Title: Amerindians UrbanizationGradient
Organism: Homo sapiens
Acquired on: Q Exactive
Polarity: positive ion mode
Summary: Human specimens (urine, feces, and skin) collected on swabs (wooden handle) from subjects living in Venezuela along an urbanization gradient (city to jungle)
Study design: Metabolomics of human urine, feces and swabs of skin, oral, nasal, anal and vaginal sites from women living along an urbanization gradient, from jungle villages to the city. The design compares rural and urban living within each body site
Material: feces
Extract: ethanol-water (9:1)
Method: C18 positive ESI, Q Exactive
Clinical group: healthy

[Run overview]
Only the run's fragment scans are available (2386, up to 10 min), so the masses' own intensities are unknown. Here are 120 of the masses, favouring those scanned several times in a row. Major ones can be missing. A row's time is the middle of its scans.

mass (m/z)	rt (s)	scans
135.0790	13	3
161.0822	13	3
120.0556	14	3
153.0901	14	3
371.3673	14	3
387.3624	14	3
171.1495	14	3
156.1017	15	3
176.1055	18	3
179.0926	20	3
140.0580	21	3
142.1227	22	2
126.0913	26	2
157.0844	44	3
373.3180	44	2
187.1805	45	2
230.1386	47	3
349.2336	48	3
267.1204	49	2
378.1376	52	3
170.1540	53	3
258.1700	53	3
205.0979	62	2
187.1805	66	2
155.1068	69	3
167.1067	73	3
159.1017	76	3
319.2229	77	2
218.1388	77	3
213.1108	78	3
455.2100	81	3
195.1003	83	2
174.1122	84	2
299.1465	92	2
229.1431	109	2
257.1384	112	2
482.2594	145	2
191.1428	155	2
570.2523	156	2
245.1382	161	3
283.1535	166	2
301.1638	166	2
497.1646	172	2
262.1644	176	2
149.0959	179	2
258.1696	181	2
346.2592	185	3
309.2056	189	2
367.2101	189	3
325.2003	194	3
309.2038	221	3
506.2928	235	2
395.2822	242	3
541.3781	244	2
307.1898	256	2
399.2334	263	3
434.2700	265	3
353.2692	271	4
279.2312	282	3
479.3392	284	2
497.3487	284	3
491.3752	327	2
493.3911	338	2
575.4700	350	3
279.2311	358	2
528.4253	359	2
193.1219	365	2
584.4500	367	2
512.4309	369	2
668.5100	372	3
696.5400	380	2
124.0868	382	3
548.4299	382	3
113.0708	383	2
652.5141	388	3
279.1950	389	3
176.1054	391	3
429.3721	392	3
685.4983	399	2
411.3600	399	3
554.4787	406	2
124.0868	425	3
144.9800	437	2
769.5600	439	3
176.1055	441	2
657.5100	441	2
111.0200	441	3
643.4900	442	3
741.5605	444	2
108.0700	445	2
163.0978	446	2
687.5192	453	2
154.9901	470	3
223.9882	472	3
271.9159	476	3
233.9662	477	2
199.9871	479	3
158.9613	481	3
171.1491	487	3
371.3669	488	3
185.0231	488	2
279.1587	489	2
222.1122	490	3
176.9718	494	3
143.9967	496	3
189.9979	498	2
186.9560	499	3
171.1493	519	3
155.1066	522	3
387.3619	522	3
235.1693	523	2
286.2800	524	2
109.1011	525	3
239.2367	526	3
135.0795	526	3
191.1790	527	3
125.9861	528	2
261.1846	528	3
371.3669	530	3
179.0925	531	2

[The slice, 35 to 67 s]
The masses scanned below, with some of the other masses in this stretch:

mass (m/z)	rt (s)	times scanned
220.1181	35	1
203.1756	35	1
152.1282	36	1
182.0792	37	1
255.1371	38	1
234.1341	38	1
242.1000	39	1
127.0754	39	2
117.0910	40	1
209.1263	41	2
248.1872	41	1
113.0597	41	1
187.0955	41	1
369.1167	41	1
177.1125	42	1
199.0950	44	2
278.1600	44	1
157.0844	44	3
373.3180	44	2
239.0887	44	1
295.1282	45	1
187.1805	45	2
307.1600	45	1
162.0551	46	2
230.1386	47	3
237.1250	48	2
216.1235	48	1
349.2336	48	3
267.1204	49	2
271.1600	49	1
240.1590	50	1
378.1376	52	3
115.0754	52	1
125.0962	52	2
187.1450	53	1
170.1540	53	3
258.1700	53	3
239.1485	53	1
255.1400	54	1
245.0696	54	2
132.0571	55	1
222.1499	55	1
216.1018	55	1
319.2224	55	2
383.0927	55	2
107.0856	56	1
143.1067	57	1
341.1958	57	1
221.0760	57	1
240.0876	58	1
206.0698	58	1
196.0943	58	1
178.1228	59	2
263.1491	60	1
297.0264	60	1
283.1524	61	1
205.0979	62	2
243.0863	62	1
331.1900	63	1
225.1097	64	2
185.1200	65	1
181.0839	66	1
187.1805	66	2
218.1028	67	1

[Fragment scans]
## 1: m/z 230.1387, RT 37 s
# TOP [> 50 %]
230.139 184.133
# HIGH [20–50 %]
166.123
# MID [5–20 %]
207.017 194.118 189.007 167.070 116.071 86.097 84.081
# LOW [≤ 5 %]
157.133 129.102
Peaks explained: 194.118 C11H16NO2+, 184.133 C10H18NO2+, 167.070 C9H11O3+, 166.123 C10H16NO+, 86.097 C5H12N+, 84.081 C5H10N+. C11H20NO4+; most likely C11H19NO4 as [M+H]+. No structure assigned. Estimated probability 0.92. Likely class: Carboxylic acids and derivatives.
Chance of each structure for C11H19NO4 [M+H]+:
1-(5-carboxypentyl)pyrrolidine-2-carboxylic acid, O=C(O)CCCCCN1CCCC1C(=O)O: 48%
CC(C)CC(C(=O)O)N1CCCC1C(=O)O: 4%
something else: 48%

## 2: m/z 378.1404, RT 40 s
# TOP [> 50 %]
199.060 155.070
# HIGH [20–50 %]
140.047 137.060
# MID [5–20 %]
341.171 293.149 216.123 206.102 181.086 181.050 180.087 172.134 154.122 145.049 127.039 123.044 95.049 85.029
Fragment formulas: 199.060 C9H11O5+, 155.070 C8H11O3+. Glucosyringic acid, COc1cc(C(=O)O)cc(OC)c1OC1OC(CO)C(O)C(O)C1O or a close isomer (C15H20O10, [M+NH4]+). Estimated probability 0.91. Likely class: Tannins.
Chance of each structure for C15H20O10 [M+NH4]+:
Glucosyringic acid, COc1cc(C(=O)O)cc(OC)c1OC1OC(CO)C(O)C(O)C1O: 39%
Benzoic acid + 1O, 2MeO, O-Hex, COc1cc(C(=O)OC2OC(CO)C(O)C(O)C2O)cc(OC)c1O: 12%
something else: 49%

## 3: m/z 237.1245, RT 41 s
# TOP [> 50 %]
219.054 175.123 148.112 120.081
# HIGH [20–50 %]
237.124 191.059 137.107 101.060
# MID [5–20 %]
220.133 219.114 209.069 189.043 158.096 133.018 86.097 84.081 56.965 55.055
C12H17N2O3+; most likely C12H16N2O3 as [M+H]+. No structure assigned. This scan alone may not settle the call. Estimated probability 0.83.

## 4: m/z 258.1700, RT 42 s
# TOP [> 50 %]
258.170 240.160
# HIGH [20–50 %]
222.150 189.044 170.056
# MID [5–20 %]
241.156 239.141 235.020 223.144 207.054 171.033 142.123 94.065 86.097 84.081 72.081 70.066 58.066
Assigned ions: 240.160 C13H22NO3+, 222.150 C13H20NO2+, 70.066 C4H8N+. C13H24NO4+; most likely C13H23NO4 as [M+H]+. No structure assigned. Estimated probability 0.77.

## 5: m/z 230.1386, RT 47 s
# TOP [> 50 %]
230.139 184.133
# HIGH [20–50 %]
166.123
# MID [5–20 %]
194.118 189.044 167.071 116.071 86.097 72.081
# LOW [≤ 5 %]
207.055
Peaks explained: 184.133 C10H18NO2+, 166.123 C10H16NO+. C11H20NO4+; most likely C11H19NO4 as [M+H]+. No structure assigned. Estimated probability 0.95. Likely class: Carboxylic acids and derivatives.

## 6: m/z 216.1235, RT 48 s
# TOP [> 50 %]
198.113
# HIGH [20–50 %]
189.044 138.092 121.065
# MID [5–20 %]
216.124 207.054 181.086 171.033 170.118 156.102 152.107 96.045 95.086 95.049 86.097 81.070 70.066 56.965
C10H18NO4+; most likely C10H17NO4 as [M+H]+. No structure assigned. Estimated probability 0.87.

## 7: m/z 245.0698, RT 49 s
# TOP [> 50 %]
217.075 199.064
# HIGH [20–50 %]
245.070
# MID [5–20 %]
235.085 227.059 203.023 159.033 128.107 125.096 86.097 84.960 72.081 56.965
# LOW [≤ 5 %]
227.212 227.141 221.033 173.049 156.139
Reads as metal adduct ion. Estimated probability 0.62.

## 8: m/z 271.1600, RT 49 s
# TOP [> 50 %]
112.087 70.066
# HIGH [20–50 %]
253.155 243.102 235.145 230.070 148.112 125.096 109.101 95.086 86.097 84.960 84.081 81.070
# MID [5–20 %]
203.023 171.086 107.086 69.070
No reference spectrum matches. No confident formula. Low-mass fragments fit 148.112 C10H14N+, 86.097 C5H12N+, 84.081 C5H10N+, 70.066 C4H8N+, 69.070 C5H9+. Commonly read as 86.097 (leucine or isoleucine immonium), 84.081 (lysine or pipecolate immonium), 70.066 (proline immonium), though other structures fit.

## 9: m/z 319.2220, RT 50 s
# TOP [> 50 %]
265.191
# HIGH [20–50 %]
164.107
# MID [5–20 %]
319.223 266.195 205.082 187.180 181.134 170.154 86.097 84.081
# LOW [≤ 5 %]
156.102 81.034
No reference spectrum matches. Formula candidates: C15H31N2O5+, score 0.90. The first would be C15H30N2O5 as [M+H]+. Under C15H31N2O5+: fragment formulas: 265.191 C15H25N2O2+, 164.107 C10H14NO+, 86.097 C5H12N+, 84.081 C5H10N+. Precursor loses 3 H2O to 265.191.

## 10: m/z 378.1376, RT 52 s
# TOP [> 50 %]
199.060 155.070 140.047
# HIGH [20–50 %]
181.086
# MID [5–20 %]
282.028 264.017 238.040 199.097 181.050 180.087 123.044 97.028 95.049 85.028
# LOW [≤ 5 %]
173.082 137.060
Fragment formulas: 199.060 C9H11O5+, 155.070 C8H11O3+. Glucosyringic acid, COc1cc(C(=O)O)cc(OC)c1OC1OC(CO)C(O)C(O)C1O or a close isomer (C15H20O10, [M+NH4]+). Estimated probability 0.93.
Chance of each structure for C15H20O10 [M+NH4]+:
Glucosyringic acid, COc1cc(C(=O)O)cc(OC)c1OC1OC(CO)C(O)C(O)C1O: 35%
Benzoic acid + 1O, 2MeO, O-Hex, COc1cc(C(=O)OC2OC(CO)C(O)C(O)C2O)cc(OC)c1O: 18%
something else: 47%

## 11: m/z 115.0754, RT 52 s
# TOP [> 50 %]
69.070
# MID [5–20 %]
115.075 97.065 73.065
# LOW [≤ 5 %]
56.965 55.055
Fragment formulas: 97.065 C6H9O+, 73.065 C4H9O+, 69.070 C5H9+. C6H11O2+; most likely C6H10O2 as [M+H]+. No structure assigned. Estimated probability 0.99.
Chance of each structure for C6H10O2 [M+H]+:
Caprolactone, O=C1CCCCCO1: 27%
5-Hexanolide, CC1CCCC(=O)O1: 5%
Gamma-Caprolactone, CCC1CCC(=O)O1: 4%
something else: 64%

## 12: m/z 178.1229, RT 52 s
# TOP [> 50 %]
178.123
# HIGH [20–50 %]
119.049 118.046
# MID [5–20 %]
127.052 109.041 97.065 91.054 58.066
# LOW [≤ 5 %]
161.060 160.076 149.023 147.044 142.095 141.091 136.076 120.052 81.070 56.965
Peaks explained: 119.049 C8H7O+, 58.066 C3H8N+. C11H16NO+; most likely C11H15NO as [M+H]+. No structure assigned. Estimated probability 0.87.

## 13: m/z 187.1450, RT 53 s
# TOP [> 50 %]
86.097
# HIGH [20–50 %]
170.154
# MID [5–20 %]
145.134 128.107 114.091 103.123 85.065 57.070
Assigned product ions: 103.123 C5H15N2+, 86.097 C5H12N+, 85.065 C5H9O+. Tentatively N-(5-acetamidopentyl)acetamide, CC(=O)NCCCCCNC(C)=O or a related isomer (C9H18N2O2, [M+H]+). Estimated probability 0.67. Likely class: Carboxylic acids and derivatives.
Chance of each structure for C9H18N2O2 [M+H]+:
N-(5-acetamidopentyl)acetamide, CC(=O)NCCCCCNC(C)=O: 49%
something else: 51%

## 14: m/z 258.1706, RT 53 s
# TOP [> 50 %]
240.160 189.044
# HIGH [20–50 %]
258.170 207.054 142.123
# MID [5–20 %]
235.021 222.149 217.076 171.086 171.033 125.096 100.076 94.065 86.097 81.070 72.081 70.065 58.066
Assigned ions: 240.160 C13H22NO3+, 222.149 C13H20NO2+, 142.123 C8H16NO+, 100.076 C5H10NO+, 72.081 C4H10N+, 70.065 C4H8N+. Best ion formula, uncertain: C13H24NO4+. Possibly formed in the source. Estimated probability 0.88.

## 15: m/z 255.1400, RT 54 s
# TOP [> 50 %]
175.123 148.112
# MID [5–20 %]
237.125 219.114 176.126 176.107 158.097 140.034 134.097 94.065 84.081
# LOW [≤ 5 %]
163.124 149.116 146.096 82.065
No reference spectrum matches. No confident formula.

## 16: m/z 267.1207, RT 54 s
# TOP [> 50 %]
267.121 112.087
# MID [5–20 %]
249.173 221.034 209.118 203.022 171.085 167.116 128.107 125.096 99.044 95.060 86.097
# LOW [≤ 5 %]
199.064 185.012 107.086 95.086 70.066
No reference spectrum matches. No confident formula. Low-mass fragments fit 95.060 C5H7N2+, 86.097 C5H12N+.

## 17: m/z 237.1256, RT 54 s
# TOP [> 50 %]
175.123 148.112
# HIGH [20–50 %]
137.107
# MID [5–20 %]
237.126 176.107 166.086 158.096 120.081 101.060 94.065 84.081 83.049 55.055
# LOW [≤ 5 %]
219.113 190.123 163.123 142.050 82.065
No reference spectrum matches. No confident formula. Low-mass fragments fit 158.096 C11H12N+, 120.081 C8H10N+, 84.081 C5H10N+, 55.055 C4H7+. Commonly read as 84.081 (lysine or pipecolate immonium), though other structures fit.

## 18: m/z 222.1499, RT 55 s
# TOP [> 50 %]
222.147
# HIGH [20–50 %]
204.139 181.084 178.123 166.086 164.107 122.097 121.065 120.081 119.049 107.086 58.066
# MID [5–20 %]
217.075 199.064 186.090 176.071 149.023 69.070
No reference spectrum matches. Formula candidates: C13H20NO2+, score 0.63. Under C13H20NO2+: assigned ions: 166.086 C9H12NO2+, 121.065 C8H9O+, 120.081 C8H10N+. Precursor loses H2O to 204.139.

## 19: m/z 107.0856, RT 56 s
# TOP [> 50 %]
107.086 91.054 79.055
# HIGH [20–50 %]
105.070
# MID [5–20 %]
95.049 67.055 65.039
Fragment formulas: 91.054 C7H7+, 79.055 C6H7+. The ion is C8H11+. Estimated probability 1.00.

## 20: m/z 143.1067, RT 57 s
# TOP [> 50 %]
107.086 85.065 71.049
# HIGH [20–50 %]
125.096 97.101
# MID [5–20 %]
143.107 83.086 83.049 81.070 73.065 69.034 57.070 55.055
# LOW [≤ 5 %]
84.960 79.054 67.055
C8H15O2+; most likely C8H14O2 as [M+H]+. No structure assigned. Estimated probability 0.89.

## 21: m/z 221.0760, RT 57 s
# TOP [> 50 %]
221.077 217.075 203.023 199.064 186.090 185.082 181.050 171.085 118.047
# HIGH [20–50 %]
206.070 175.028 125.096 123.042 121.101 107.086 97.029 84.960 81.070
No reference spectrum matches. No confident formula. Low-mass fragments fit 107.086 C8H11+, 81.070 C6H9+.

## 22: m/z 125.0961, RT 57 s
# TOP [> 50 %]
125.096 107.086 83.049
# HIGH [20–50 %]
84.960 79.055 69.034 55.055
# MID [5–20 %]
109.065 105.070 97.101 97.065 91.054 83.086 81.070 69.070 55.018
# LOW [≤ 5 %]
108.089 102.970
Peaks explained: 107.086 C8H11+, 83.049 C5H7O+. The ion is C8H13O+. Estimated probability 1.00.

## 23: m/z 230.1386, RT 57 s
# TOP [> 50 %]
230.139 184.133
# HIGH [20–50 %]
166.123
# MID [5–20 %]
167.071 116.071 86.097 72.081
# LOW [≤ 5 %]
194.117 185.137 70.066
Peaks explained: 184.133 C10H18NO2+, 166.123 C10H16NO+, 116.071 C5H10NO2+, 86.097 C5H12N+. C11H20NO4+; most likely C11H19NO4 as [M+H]+. No structure assigned. Estimated probability 0.97.

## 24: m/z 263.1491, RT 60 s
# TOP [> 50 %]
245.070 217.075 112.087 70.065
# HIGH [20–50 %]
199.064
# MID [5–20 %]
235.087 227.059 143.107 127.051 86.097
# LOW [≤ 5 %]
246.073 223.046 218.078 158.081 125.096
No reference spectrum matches. No confident formula. Low-mass fragments fit 86.097 C5H12N+, 70.065 C4H8N+. Commonly read as 70.065 (proline immonium), though other structures fit.

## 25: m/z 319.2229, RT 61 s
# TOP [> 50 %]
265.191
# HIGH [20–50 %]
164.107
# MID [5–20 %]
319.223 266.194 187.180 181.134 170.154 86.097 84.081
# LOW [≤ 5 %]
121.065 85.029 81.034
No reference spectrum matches. Formula candidates: C15H31N2O5+, score 0.69. The first would be C15H30N2O5 as [M+H]+. Under C15H31N2O5+: assigned ions: 265.191 C15H25N2O2+, 164.107 C10H14NO+. Precursor loses 3 H2O to 265.191.

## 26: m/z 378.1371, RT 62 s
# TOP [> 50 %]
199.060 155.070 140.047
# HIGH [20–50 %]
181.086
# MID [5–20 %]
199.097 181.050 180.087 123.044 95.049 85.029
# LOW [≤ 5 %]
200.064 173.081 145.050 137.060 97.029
Assigned ions: 199.060 C9H11O5+, 181.086 C10H13O3+, 155.070 C8H11O3+. Glucosyringic acid, COc1cc(C(=O)O)cc(OC)c1OC1OC(CO)C(O)C(O)C1O or a close isomer (C15H20O10, [M+NH4]+). Estimated probability 0.94.
Chance of each structure for C15H20O10 [M+NH4]+:
Glucosyringic acid, COc1cc(C(=O)O)cc(OC)c1OC1OC(CO)C(O)C(O)C1O: 35%
Benzoic acid + 1O, 2MeO, O-Hex, COc1cc(C(=O)OC2OC(CO)C(O)C(O)C2O)cc(OC)c1O: 18%
something else: 47%

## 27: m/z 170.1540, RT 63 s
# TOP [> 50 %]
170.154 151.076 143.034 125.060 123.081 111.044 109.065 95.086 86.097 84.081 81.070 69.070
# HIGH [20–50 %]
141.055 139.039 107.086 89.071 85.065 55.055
The ion is C10H20NO+. This scan alone may not settle the call.

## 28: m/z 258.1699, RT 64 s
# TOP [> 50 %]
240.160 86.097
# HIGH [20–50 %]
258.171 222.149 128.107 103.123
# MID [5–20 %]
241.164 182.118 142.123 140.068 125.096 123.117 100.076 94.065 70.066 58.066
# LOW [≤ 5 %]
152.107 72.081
Fragments: 240.160 C13H22NO3+, 86.097 C5H12N+. Best ion formula, uncertain: C13H24NO4+. Possibly formed in the source. Estimated probability 0.78.

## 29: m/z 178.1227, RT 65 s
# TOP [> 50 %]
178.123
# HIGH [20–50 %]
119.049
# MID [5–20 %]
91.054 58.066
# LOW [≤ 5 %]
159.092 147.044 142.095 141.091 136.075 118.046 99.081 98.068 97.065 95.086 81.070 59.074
Peaks explained: 119.049 C8H7O+, 99.081 C6H11O+, 97.065 C6H9O+, 91.054 C7H7+, 81.070 C6H9+, 58.066 C3H8N+. The ion is C11H16NO+. Estimated probability 1.00.
Chance of each structure for C11H16NO [M]+:
(3-formylphenyl)methyl-trimethylazanium, C[N+](C)(C)Cc1cccc(C=O)c1: 29%
(2-formylphenyl)methyl-trimethylazanium, C[N+](C)(C)Cc1ccccc1C=O: 27%
trimethyl(phenacyl)azanium, C[N+](C)(C)CC(=O)c1ccccc1: 16%
(4-formylphenyl)methyl-trimethylazanium, C[N+](C)(C)Cc1ccc(C=O)cc1: 4%
something else: 24%

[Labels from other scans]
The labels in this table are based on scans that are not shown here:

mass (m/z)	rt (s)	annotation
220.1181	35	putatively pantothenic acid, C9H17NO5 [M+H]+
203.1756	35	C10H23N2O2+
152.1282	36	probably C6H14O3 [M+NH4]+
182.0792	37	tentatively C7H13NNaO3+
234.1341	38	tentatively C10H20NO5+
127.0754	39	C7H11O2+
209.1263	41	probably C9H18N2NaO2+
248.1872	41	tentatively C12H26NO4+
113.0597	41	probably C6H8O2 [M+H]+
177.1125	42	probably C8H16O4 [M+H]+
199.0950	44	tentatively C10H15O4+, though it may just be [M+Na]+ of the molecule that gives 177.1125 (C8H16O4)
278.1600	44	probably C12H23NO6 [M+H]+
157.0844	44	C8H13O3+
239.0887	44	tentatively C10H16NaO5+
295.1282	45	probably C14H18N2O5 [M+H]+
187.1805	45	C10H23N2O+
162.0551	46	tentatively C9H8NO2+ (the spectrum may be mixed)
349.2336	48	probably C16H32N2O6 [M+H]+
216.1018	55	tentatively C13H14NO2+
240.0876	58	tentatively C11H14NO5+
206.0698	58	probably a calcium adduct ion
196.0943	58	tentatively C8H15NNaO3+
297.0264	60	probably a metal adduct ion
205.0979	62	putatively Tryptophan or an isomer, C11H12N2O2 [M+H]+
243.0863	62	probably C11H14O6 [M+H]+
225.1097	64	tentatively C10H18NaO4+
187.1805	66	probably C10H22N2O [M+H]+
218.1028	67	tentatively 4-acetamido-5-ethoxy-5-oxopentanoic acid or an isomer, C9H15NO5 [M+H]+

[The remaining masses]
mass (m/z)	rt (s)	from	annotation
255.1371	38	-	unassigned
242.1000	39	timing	probably [M+Na]+ of the molecule that gives 220.1181 (putatively pantothenic acid)
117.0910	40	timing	probably [M+H-H2O]+ of the molecule that gives 152.1282 (C6H14O3)
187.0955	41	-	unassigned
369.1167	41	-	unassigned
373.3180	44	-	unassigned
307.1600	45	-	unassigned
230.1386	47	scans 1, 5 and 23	probably C11H19NO4 [M+H]+
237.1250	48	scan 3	probably C12H16N2O3 [M+H]+
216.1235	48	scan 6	probably C10H17NO4 [M+H]+
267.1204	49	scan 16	unassigned
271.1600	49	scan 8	unassigned
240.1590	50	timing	probably [M+H-H2O]+ of the molecule that gives 258.1700 (C13H23NO4)
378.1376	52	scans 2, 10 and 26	Glucosyringic acid or an isomer, C15H20O10 [M+NH4]+
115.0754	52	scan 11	probably C6H10O2 [M+H]+
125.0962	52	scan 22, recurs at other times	C8H13O+ (perhaps background, or a peak's tail)
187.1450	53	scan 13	tentatively N-(5-acetamidopentyl)acetamide or an isomer, C9H18N2O2 [M+H]+
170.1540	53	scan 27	probably C10H20NO+
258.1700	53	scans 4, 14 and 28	probably C13H23NO4 [M+H]+
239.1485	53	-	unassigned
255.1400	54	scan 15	unassigned
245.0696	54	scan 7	probably a metal adduct ion
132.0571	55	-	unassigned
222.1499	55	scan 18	unassigned
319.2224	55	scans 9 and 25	unassigned
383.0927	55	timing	probably [M+Na]+ of the molecule that gives 378.1376 (Glucosyringic acid or an isomer)
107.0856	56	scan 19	C8H11+
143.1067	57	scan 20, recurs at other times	probably C8H14O2 [M+H]+ (perhaps background, or a peak's tail)
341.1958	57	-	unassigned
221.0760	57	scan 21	unassigned
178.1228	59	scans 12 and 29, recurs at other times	probably C11H15NO [M+H]+ (perhaps background, or a peak's tail)
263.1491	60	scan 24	unassigned
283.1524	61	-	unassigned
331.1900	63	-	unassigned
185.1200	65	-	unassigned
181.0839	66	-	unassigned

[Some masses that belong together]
- At 35 s, 2 masses probably come from one molecule, putatively pantothenic acid (C9H17NO5): 220.1181 [M+H]+ and 242.1000 [M+Na]+.
- At 36 s, 2 masses probably come from one molecule, C6H14O3: 152.1282 [M+NH4]+ and 117.0910 [M+H-H2O]+.
- At 52 s, 2 masses probably come from one molecule, Glucosyringic acid or an isomer (C15H20O10): 378.1376 [M+NH4]+ and 383.0927 [M+Na]+.
- At 53 s, 2 masses probably come from one molecule, C13H23NO4: 258.1700 [M+H]+ and 240.1590 [M+H-H2O]+.